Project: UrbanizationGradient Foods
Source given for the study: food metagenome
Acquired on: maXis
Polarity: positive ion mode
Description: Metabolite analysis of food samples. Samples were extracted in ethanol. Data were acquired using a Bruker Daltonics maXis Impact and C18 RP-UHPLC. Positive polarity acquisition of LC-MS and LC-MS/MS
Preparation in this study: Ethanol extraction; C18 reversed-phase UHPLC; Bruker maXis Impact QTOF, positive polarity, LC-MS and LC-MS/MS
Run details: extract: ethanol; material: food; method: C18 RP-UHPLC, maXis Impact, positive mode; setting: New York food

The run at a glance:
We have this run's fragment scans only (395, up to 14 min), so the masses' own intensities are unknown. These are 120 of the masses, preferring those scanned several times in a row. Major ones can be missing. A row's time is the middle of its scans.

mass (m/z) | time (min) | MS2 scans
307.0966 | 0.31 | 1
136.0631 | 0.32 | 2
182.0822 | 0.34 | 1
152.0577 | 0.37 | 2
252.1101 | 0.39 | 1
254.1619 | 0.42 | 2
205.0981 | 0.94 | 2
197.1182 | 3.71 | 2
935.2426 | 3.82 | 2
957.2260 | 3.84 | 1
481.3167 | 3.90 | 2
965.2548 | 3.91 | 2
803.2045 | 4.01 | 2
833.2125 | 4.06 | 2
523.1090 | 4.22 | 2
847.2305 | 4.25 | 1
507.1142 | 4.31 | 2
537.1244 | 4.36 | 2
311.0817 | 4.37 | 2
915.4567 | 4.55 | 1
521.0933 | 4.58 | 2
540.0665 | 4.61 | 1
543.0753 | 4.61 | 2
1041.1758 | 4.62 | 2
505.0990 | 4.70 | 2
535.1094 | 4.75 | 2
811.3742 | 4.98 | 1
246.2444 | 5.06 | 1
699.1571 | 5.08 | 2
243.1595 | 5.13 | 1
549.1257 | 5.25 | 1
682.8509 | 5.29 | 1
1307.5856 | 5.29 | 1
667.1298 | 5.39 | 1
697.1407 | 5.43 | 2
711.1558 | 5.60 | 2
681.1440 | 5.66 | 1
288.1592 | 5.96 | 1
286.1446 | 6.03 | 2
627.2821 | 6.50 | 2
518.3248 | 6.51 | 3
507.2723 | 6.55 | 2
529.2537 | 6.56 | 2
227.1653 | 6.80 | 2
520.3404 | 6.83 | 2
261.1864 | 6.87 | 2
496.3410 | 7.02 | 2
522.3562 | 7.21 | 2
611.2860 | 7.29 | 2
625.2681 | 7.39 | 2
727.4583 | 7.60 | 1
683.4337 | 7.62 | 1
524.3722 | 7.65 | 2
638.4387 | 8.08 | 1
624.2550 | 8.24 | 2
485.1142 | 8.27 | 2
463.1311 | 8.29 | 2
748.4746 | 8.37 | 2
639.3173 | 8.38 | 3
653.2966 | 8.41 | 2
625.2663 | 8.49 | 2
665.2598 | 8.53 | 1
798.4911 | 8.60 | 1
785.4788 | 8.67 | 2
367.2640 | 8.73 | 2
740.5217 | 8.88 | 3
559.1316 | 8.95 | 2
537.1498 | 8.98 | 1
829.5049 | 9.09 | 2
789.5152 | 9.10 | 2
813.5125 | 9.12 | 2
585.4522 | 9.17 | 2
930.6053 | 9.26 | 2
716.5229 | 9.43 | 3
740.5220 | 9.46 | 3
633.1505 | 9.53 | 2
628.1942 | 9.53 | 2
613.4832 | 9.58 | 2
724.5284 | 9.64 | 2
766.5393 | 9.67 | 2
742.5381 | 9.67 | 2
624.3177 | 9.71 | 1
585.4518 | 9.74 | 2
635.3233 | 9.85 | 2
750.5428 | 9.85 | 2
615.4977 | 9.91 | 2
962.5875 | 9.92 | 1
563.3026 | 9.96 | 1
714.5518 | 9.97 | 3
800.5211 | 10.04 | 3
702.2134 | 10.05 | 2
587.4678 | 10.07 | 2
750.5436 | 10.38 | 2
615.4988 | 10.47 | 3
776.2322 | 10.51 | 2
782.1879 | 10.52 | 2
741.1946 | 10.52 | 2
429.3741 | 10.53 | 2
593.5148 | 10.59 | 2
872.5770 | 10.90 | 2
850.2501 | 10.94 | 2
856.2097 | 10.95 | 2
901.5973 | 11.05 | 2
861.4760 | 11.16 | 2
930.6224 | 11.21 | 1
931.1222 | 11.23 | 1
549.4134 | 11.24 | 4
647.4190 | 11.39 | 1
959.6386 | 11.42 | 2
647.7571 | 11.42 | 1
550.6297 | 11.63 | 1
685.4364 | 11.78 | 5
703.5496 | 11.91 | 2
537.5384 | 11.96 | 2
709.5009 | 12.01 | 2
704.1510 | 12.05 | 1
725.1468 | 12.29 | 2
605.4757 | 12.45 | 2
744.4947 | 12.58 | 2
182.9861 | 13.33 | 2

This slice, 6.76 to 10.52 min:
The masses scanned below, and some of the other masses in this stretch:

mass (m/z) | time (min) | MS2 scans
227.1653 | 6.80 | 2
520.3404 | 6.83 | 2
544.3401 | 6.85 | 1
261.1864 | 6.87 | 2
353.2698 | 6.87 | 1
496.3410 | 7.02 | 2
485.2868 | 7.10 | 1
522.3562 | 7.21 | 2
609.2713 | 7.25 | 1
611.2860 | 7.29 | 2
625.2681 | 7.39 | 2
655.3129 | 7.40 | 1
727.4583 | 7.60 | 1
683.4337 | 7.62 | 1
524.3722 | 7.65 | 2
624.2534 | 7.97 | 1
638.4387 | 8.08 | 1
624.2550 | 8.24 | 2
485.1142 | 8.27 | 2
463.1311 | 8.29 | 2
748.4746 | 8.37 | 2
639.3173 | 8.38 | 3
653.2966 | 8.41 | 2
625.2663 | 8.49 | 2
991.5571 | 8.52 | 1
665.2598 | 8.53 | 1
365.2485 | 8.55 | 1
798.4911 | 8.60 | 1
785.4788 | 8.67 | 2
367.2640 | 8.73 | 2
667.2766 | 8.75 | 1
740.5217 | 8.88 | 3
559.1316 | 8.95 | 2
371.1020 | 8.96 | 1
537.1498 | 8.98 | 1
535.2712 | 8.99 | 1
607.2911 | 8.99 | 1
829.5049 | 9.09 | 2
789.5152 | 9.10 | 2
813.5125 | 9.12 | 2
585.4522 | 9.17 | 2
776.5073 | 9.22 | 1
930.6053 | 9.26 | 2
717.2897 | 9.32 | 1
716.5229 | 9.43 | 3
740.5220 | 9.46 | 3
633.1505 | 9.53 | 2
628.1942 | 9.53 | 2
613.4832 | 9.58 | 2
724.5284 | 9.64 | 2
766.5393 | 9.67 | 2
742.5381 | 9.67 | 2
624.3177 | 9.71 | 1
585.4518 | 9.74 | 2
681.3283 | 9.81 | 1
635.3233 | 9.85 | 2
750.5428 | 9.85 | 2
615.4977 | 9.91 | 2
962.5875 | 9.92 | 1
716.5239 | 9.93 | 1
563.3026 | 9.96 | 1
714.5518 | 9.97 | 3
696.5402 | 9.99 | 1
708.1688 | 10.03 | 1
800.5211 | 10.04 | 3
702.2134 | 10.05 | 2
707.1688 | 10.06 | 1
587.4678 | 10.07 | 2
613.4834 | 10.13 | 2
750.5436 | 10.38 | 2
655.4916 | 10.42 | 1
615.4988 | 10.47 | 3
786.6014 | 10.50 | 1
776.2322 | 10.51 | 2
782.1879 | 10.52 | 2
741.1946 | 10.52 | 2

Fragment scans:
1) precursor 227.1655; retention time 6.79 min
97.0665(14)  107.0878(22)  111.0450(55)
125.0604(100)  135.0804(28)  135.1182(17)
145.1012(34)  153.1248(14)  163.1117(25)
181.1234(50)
Likely formula C13H22O3 ([M+H]+, ion C13H23O3+).
Peaks:
m/z 97.0665 C6H9O+
m/z 107.0878 C8H11+
m/z 111.0450 C6H7O2+
m/z 125.0604 C7H9O2+
m/z 135.1182 C10H15+ (loss of C3H8O3)
m/z 145.1012 C11H13+
m/z 163.1117 C11H15O+
m/z 181.1234 C11H17O2+ (loss of C2H6O)

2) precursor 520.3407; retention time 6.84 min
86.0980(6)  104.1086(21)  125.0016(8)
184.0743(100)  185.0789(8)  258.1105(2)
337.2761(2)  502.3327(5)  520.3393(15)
Fragments are those of a lysophosphatidylcholine. Mass fits LPC 18:2, C26H50NO7P, as [M+H]+.
Peaks:
m/z 86.0980 C5H12N+
m/z 104.1086 C5H14NO+
m/z 125.0016 C2H6O4P+
m/z 184.0743 C5H15NO4P+
m/z 502.3327 C26H49NO6P+ (loss of H2O)
m/z 520.3393 C26H51NO7P+ precursor

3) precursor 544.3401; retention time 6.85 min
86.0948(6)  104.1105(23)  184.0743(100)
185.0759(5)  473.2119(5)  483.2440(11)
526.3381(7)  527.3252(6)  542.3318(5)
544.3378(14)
A weak lead: LPC 20:4, C28H50NO7P, [M+H]+. This scan alone may not settle the call.
Peaks:
m/z 184.0743 C5H15NO4P+
m/z 526.3381 C28H49NO6P+ (loss of H2O)

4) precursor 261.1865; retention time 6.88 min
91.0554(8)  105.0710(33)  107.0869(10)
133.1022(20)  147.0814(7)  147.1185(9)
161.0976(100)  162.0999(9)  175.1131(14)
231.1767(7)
The ion is C17H25O2+.
Peaks:
m/z 91.0554 C7H7+
m/z 105.0710 C8H9+
m/z 107.0869 C8H11+
m/z 133.1022 C10H13+
m/z 147.0814 C10H11O+
m/z 147.1185 C11H15+
m/z 161.0976 C11H13O+
m/z 175.1131 C12H15O+ (loss of C5H10O)
m/z 231.1767 C16H23O+ (loss of CH2O)

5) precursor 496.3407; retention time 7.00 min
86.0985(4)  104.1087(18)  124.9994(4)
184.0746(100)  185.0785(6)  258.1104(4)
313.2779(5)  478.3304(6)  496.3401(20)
lysophosphatidylcholine; LPC 16:0; C24H50NO7P; [M+H]+.
Peaks:
m/z 104.1087 C5H14NO+
m/z 184.0746 C5H15NO4P+
m/z 313.2779 C19H37O3+
m/z 478.3304 C24H49NO6P+ (loss of H2O)
m/z 496.3401 C24H51NO7P+ precursor

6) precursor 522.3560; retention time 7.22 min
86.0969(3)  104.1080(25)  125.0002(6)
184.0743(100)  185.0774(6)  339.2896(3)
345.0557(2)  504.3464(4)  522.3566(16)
LPC 18:1, C26H52NO7P, [M+H]+; lysophosphatidylcholine by its class-specific fragments.
Peaks:
m/z 104.1080 C5H14NO+
m/z 125.0002 C2H6O4P+
m/z 184.0743 C5H15NO4P+
m/z 522.3566 C26H53NO7P+ precursor

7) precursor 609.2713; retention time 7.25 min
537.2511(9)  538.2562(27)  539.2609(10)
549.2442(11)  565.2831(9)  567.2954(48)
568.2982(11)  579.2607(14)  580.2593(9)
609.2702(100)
Precursor loses CH2O to 579.2607, CO2 to 565.2831. No formula scored well. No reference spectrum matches.

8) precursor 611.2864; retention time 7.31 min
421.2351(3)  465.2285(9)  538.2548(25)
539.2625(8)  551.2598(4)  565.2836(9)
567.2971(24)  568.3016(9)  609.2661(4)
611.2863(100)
Likely formula C35H38N4O6 ([M+H]+, ion C35H39N4O6+). Likely class: Tetrapyrroles and derivatives.
Peaks:
m/z 539.2625 C33H35N2O5+ (loss of C2H4N2O)
m/z 551.2598 C34H35N2O5+ (loss of CH4N2O)
m/z 565.2836 C34H37N4O4+ (loss of CH2O2)
m/z 567.2971 C34H39N4O4+ (loss of CO2)
m/z 611.2863 C35H39N4O6+ precursor

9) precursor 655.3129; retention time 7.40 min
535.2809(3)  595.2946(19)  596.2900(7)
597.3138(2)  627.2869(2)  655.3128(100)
Precursor loses C2H4 to 627.2869, C2H4O2 to 595.2946. Formula candidates: C40H44N2NaO5+, score 0.23. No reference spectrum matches.

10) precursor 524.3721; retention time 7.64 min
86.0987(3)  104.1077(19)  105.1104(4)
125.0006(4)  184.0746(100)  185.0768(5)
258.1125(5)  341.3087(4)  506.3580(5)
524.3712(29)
LPC 18:0, C26H54NO7P, [M+H]+; lysophosphatidylcholine by its class-specific fragments.
Peaks:
m/z 104.1077 C5H14NO+
m/z 125.0006 C2H6O4P+
m/z 184.0746 C5H15NO4P+
m/z 524.3712 C26H55NO7P+ precursor

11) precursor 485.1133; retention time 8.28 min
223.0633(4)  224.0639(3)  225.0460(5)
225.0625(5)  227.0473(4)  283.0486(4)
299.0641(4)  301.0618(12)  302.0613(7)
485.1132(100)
Reads as siloxane background ion. This scan alone may not settle the call.

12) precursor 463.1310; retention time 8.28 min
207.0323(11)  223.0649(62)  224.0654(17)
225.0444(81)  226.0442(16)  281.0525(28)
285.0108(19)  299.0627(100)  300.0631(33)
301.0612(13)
No formula scored well. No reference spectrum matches.

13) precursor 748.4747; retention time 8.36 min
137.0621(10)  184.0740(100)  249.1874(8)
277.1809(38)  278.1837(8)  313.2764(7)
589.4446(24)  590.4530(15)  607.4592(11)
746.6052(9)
Tentative composition C38H71NO11P+.
Peaks:
m/z 137.0621 C8H9O2+
m/z 184.0740 C5H15NO4P+
m/z 249.1874 C16H25O2+
m/z 277.1809 C17H25O3+
m/z 313.2764 C19H37O3+
m/z 590.4530 C32H65NO6P+
m/z 607.4592 C36H63O7+

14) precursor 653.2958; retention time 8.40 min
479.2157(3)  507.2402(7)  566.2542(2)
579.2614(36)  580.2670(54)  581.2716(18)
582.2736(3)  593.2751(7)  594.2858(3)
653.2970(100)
Tentative composition C37H41N4O7+. This scan alone may not settle the call.
Peaks:
m/z 566.2542 C35H36NO6+ (loss of C2H5N3O)
m/z 579.2614 C34H35N4O5+ (loss of C3H6O2)
m/z 580.2670 C36H38NO6+ (loss of CH3N3O)
m/z 593.2751 C35H37N4O5+ (loss of C2H4O2)
m/z 653.2970 C37H41N4O7+ precursor

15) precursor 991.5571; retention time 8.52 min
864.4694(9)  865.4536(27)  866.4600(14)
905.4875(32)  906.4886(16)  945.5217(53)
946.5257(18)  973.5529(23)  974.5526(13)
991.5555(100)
Precursor loses H2O to 973.5529, C2H6O to 945.5217. No formula scored well. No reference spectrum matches.

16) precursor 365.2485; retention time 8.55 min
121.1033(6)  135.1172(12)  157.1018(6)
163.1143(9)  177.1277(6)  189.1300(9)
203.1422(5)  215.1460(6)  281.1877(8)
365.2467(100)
Tentative composition C25H33O2+.
Structure candidates for C25H32O2 [M+H]+, most likely first:
16% 4,4,4',4',6,6',7,7'-octamethyl-2,2'-spirobi[3H-chromene], Cc1cc2c(cc1C)C(C)(C)CC1(CC(C)(C)c3cc(C)c(C)cc3O1)O2
84% other
Peaks:
m/z 121.1033 C9H13+
m/z 135.1172 C10H15+
m/z 157.1018 C12H13+
m/z 163.1143 C11H15O+
m/z 177.1277 C12H17O+
m/z 189.1300 C13H17O+
m/z 215.1460 C15H19O+
m/z 365.2467 C25H33O2+ precursor

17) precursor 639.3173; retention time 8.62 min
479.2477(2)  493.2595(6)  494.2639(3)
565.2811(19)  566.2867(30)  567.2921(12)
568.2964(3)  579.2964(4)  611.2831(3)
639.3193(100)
Precursor loses C2H4O2 to 579.2964, C6H10O4 to 493.2595. No formula scored well. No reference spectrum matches.

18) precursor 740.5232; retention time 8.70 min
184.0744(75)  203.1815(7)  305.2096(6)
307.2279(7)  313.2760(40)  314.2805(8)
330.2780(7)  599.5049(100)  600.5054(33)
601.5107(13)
The ion is C41H75NO8P+. Likely class: Glycerophospholipids.
Peaks:
m/z 184.0744 C5H15NO4P+
m/z 203.1815 C15H23+
m/z 307.2279 C19H31O3+
m/z 313.2760 C19H37O3+
m/z 599.5049 C39H67O4+

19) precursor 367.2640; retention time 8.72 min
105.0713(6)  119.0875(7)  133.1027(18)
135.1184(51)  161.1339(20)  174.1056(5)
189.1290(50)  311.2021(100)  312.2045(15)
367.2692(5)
The ion is C25H35O2+.
Peaks:
m/z 105.0713 C8H9+
m/z 119.0875 C9H11+
m/z 133.1027 C10H13+
m/z 135.1184 C10H15+
m/z 161.1339 C12H17+
m/z 189.1290 C13H17O+
m/z 311.2021 C21H27O2+ (loss of C4H8)
m/z 367.2692 C25H35O2+ precursor

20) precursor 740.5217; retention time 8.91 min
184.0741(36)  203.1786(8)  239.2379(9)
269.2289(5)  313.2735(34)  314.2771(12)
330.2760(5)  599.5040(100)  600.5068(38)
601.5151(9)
The ion is C41H75NO8P+. Likely class: Glycerophospholipids.
Peaks:
m/z 184.0741 C5H15NO4P+
m/z 203.1786 C15H23+
m/z 239.2379 C16H31O+
m/z 269.2289 C20H29+
m/z 313.2735 C19H37O3+
m/z 599.5040 C39H67O4+

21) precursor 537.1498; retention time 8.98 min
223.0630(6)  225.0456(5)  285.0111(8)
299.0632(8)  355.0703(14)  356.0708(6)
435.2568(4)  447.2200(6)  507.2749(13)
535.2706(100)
Reads as siloxane background ion. This scan alone may not settle the call.

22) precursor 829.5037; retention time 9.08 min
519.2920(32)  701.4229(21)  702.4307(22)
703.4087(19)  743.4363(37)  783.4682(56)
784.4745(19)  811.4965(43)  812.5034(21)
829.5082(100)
Precursor loses H2O to 811.4965, C2H6O to 783.4682. No formula scored well. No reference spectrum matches.

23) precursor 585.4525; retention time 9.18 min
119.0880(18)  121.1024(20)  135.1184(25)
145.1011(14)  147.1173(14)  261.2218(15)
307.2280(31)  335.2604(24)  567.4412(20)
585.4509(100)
The ion is C37H61O5+.
Peaks:
m/z 121.1024 C9H13+
m/z 135.1184 C10H15+
m/z 145.1011 C11H13+
m/z 147.1173 C11H15+
m/z 261.2218 C18H29O+
m/z 307.2280 C19H31O3+
m/z 335.2604 C21H35O3+
m/z 567.4412 C37H59O4+ (loss of H2O)
m/z 585.4509 C37H61O5+ precursor

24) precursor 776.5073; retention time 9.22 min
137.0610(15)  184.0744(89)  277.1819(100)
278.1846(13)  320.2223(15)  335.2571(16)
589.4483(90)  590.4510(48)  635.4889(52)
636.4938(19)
Tentative composition C40H75NO11P+.
Peaks:
m/z 137.0610 C8H9O2+
m/z 184.0744 C5H15NO4P+
m/z 277.1819 C17H25O3+
m/z 320.2223 C19H30NO3+
m/z 335.2571 C21H35O3+
m/z 589.4483 C36H61O6+
m/z 635.4889 C38H67O7+

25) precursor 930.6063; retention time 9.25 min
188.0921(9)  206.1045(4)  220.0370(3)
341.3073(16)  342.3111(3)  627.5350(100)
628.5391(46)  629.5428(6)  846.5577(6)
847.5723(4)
The ion is C49H89NO13P+. Likely class: Glycerophospholipids.
Peaks:
m/z 188.0921 C8H14NO4+
m/z 206.1045 C8H16NO5+
m/z 341.3073 C21H41O3+
m/z 846.5577 C44H81NO12P+ (loss of C5H8O)

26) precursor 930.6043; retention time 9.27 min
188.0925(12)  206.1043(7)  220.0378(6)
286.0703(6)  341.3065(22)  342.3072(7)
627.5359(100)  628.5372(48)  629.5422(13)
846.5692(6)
Likely formula C49H88NO13P ([M+H]+, ion C49H89NO13P+). Likely class: Glycerophospholipids.
Peaks:
m/z 188.0925 C8H14NO4+
m/z 206.1043 C8H16NO5+
m/z 220.0378 C7H11NO5P+
m/z 341.3065 C21H41O3+

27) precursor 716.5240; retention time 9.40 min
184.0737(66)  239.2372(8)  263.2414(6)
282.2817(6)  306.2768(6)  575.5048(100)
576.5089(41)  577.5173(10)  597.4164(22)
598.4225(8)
The ion is C39H75NO8P+. Likely class: Glycerophospholipids.
Peaks:
m/z 184.0737 C5H15NO4P+
m/z 239.2372 C16H31O+
m/z 263.2414 C18H31O+
m/z 282.2817 C18H36NO+
m/z 575.5048 C37H67O4+

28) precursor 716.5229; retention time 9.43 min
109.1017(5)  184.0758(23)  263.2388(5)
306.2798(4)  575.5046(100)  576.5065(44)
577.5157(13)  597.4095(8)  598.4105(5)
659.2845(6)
The ion is C39H75NO8P+. Likely class: Glycerophospholipids.
Peaks:
m/z 109.1017 C8H13+
m/z 263.2388 C18H31O+
m/z 306.2798 C20H36NO+
m/z 575.5046 C37H67O4+

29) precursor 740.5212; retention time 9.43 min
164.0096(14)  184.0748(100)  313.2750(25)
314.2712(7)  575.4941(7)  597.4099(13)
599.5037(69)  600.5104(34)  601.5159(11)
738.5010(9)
The ion is C41H75NO8P+. Likely class: Glycerophospholipids.
Peaks:
m/z 184.0748 C5H15NO4P+
m/z 313.2750 C19H37O3+
m/z 314.2712 C18H36NO3+
m/z 599.5037 C39H67O4+
m/z 600.5104 C35H71NO4P+

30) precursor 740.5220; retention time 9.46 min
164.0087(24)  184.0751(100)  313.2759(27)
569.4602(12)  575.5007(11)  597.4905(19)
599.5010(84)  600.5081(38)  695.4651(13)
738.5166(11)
The ion is C41H75NO8P+. Likely class: Glycerophospholipids.
Peaks:
m/z 313.2759 C19H37O3+
m/z 695.4651 C39H68O8P+ (loss of C2H7N)

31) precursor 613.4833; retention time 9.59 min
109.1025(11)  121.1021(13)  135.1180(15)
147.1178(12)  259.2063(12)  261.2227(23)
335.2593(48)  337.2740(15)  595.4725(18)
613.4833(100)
Likely formula C39H64O5 ([M+H]+, ion C39H65O5+). Likely class: Glycerolipids.
Peaks:
m/z 109.1025 C8H13+
m/z 121.1021 C9H13+
m/z 135.1180 C10H15+
m/z 147.1178 C11H15+
m/z 259.2063 C18H27O+
m/z 261.2227 C18H29O+
m/z 335.2593 C21H35O3+
m/z 337.2740 C21H37O3+
m/z 595.4725 C39H63O4+ (loss of H2O)
m/z 613.4833 C39H65O5+ precursor

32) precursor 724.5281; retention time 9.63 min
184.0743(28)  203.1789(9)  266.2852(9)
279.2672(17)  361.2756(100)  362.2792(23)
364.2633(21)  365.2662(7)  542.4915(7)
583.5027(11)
The ion is C41H75NO7P+. Likely class: Glycerophospholipids.
Peaks:
m/z 184.0743 C5H15NO4P+
m/z 203.1789 C15H23+
m/z 266.2852 C18H36N+
m/z 279.2672 C19H35O+
m/z 361.2756 C23H37O3+

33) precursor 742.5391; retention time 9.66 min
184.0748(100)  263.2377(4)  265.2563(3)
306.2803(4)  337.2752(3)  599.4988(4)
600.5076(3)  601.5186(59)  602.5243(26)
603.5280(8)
The ion is C41H77NO8P+. Likely class: Glycerophospholipids.
Peaks:
m/z 184.0748 C5H15NO4P+

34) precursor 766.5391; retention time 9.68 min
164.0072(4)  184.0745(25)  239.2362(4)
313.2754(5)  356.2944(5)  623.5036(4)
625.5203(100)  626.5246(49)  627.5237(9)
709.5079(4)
The ion is C43H77NO8P+.

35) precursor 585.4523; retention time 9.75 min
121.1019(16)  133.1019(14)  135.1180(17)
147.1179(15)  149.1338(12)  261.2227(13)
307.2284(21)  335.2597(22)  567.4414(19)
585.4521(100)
Tentative composition C37H61O5+.
Peaks:
m/z 121.1019 C9H13+
m/z 133.1019 C10H13+
m/z 135.1180 C10H15+
m/z 147.1179 C11H15+
m/z 149.1338 C11H17+
m/z 261.2227 C18H29O+
m/z 307.2284 C19H31O3+
m/z 335.2597 C21H35O3+
m/z 567.4414 C37H59O4+ (loss of H2O)
m/z 585.4521 C37H61O5+ precursor

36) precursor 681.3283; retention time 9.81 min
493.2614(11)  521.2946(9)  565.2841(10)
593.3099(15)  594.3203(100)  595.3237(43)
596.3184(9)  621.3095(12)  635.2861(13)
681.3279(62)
Precursor loses C2H6O to 635.2861, C2H4O2 to 621.3095. No formula scored well. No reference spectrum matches.

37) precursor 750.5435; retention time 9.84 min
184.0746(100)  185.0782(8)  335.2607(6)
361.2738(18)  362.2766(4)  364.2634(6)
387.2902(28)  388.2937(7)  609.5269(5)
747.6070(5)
The ion is C43H77NO7P+. Likely class: Glycerophospholipids.
Peaks:
m/z 184.0746 C5H15NO4P+
m/z 335.2607 C21H35O3+
m/z 361.2738 C23H37O3+
m/z 387.2902 C25H39O3+
m/z 609.5269 C41H69O3+

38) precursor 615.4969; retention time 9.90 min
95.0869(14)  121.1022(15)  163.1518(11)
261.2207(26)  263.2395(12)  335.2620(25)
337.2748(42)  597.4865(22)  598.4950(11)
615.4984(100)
Tentative composition C39H67O5+.
Peaks:
m/z 95.0869 C7H11+
m/z 121.1022 C9H13+
m/z 261.2207 C18H29O+
m/z 263.2395 C18H31O+
m/z 335.2620 C21H35O3+
m/z 337.2748 C21H37O3+
m/z 597.4865 C39H65O4+ (loss of H2O)
m/z 615.4984 C39H67O5+ precursor

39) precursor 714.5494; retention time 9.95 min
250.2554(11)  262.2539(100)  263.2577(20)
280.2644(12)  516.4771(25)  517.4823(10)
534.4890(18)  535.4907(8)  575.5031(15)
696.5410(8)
A weak lead: HexCer 34:2;O3, C40H75NO9, [M+H]+.
Peaks:
m/z 250.2554 C17H32N+
m/z 262.2539 C18H32N+
m/z 280.2644 C18H34NO+
m/z 516.4771 C34H62NO2+
m/z 534.4890 C34H64NO3+
m/z 575.5031 C37H67O4+
m/z 696.5410 C40H74NO8+ (loss of H2O)

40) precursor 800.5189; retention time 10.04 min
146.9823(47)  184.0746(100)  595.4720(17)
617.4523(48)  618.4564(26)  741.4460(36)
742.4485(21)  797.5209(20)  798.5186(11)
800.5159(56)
The ion is C44H76NNaO8P+. Likely class: Glycerophospholipids.
Peaks:
m/z 146.9823 C2H5NaO4P+
m/z 741.4460 C41H67NaO8P+ (loss of C3H9N)
m/z 742.4485 C40H66NNaO8P+ (loss of C4H10)
m/z 800.5159 C44H76NNaO8P+ precursor

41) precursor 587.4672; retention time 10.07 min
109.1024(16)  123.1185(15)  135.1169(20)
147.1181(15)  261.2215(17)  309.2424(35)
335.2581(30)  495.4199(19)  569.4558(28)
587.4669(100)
Tentative composition C37H63O5+.
Peaks:
m/z 109.1024 C8H13+
m/z 123.1185 C9H15+
m/z 135.1169 C10H15+
m/z 147.1181 C11H15+
m/z 261.2215 C18H29O+
m/z 309.2424 C19H33O3+
m/z 335.2581 C21H35O3+
m/z 495.4199 C34H55O2+ (loss of C3H8O3)
m/z 569.4558 C37H61O4+ (loss of H2O)
m/z 587.4669 C37H63O5+ precursor

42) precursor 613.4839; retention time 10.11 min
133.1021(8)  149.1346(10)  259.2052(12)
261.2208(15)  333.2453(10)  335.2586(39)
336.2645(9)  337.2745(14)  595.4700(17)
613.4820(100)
Likely formula C39H64O5 ([M+H]+, ion C39H65O5+).
Peaks:
m/z 133.1021 C10H13+
m/z 149.1346 C11H17+
m/z 259.2052 C18H27O+
m/z 261.2208 C18H29O+
m/z 333.2453 C21H33O3+
m/z 335.2586 C21H35O3+
m/z 337.2745 C21H37O3+
m/z 595.4700 C39H63O4+ (loss of H2O)
m/z 613.4820 C39H65O5+ precursor

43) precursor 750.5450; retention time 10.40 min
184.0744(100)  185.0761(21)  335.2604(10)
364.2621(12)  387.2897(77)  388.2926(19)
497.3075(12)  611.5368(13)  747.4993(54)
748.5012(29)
The ion is C43H77NO7P+. Likely class: Glycerophospholipids.
Peaks:
m/z 184.0744 C5H15NO4P+
m/z 335.2604 C21H35O3+
m/z 387.2897 C25H39O3+
m/z 497.3075 C27H46O6P+

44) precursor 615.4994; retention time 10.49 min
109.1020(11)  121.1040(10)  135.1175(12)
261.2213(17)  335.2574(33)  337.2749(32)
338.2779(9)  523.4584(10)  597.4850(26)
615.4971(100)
Tentative composition C39H67O5+.
Peaks:
m/z 109.1020 C8H13+
m/z 135.1175 C10H15+
m/z 261.2213 C18H29O+
m/z 335.2574 C21H35O3+
m/z 337.2749 C21H37O3+
m/z 523.4584 C36H59O2+ (loss of C3H8O3)
m/z 615.4971 C39H67O5+ precursor

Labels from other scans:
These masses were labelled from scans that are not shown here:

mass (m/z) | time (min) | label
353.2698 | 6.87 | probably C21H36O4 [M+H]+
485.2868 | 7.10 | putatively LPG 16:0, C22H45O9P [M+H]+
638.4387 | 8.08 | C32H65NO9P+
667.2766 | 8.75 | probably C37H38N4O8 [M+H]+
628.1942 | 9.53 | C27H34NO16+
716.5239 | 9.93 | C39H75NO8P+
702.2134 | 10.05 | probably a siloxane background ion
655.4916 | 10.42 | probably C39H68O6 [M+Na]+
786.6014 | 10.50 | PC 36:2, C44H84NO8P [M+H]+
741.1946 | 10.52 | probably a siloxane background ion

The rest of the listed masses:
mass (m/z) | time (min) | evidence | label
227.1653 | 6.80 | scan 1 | probably C13H22O3 [M+H]+
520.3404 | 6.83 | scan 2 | LPC 18:2, C26H50NO7P [M+H]+
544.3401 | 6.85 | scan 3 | tentatively LPC 20:4, C28H50NO7P [M+H]+
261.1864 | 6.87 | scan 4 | C17H25O2+
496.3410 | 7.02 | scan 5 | LPC 16:0, C24H50NO7P [M+H]+
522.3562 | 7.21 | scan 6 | LPC 18:1, C26H52NO7P [M+H]+
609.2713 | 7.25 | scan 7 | no label
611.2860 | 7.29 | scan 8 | probably C35H38N4O6 [M+H]+
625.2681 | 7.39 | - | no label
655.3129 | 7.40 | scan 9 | no label
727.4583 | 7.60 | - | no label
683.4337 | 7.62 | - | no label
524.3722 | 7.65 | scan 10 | LPC 18:0, C26H54NO7P [M+H]+
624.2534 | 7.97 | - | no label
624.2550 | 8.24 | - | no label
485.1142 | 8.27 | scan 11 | probably a siloxane background ion
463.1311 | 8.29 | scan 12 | no label
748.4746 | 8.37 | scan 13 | tentatively C38H71NO11P+
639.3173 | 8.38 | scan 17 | no label
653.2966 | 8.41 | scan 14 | tentatively C37H41N4O7+
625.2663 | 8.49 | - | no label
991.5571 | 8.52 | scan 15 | no label
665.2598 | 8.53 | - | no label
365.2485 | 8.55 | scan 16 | tentatively C25H33O2+
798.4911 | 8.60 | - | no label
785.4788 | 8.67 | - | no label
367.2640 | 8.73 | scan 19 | C25H35O2+
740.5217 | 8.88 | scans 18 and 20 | C41H75NO8P+
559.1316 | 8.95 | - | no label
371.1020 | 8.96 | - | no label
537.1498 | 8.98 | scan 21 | probably a siloxane background ion
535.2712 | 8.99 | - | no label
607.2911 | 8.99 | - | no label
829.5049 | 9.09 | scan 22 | no label
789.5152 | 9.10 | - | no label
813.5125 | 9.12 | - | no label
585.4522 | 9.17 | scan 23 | C37H61O5+
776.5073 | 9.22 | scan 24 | tentatively C40H75NO11P+
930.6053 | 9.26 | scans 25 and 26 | probably C49H88NO13P [M+H]+
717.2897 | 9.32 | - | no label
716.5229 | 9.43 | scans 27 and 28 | C39H75NO8P+
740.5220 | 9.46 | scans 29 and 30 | C41H75NO8P+
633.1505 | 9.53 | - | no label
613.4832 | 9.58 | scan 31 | probably C39H64O5 [M+H]+
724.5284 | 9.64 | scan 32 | C41H75NO7P+
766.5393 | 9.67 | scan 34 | probably C43H77NO8P+
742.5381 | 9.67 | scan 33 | C41H77NO8P+
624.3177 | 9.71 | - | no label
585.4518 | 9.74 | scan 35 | tentatively C37H61O5+
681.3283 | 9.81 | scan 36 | no label
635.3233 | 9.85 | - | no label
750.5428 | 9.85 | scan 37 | C43H77NO7P+
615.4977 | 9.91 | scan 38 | tentatively C39H67O5+
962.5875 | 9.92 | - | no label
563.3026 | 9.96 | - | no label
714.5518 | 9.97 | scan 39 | tentatively HexCer 34:2;O3, C40H75NO9 [M+H]+
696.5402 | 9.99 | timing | probably [M+H-H2O]+ of the molecule that gives 714.5518 (tentatively HexCer 34:2;O3)
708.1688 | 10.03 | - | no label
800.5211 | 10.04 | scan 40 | C44H76NNaO8P+
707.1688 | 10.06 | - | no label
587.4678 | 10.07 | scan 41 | tentatively C37H63O5+
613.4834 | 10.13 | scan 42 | probably C39H64O5 [M+H]+
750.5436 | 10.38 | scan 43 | C43H77NO7P+
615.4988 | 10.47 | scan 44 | tentatively C39H67O5+
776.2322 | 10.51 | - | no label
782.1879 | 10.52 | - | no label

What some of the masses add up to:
- At 9.97 min, 2 masses probably come from one molecule, tentatively HexCer 34:2;O3 (C40H75NO9): 714.5518 [M+H]+ and 696.5402 [M+H-H2O]+.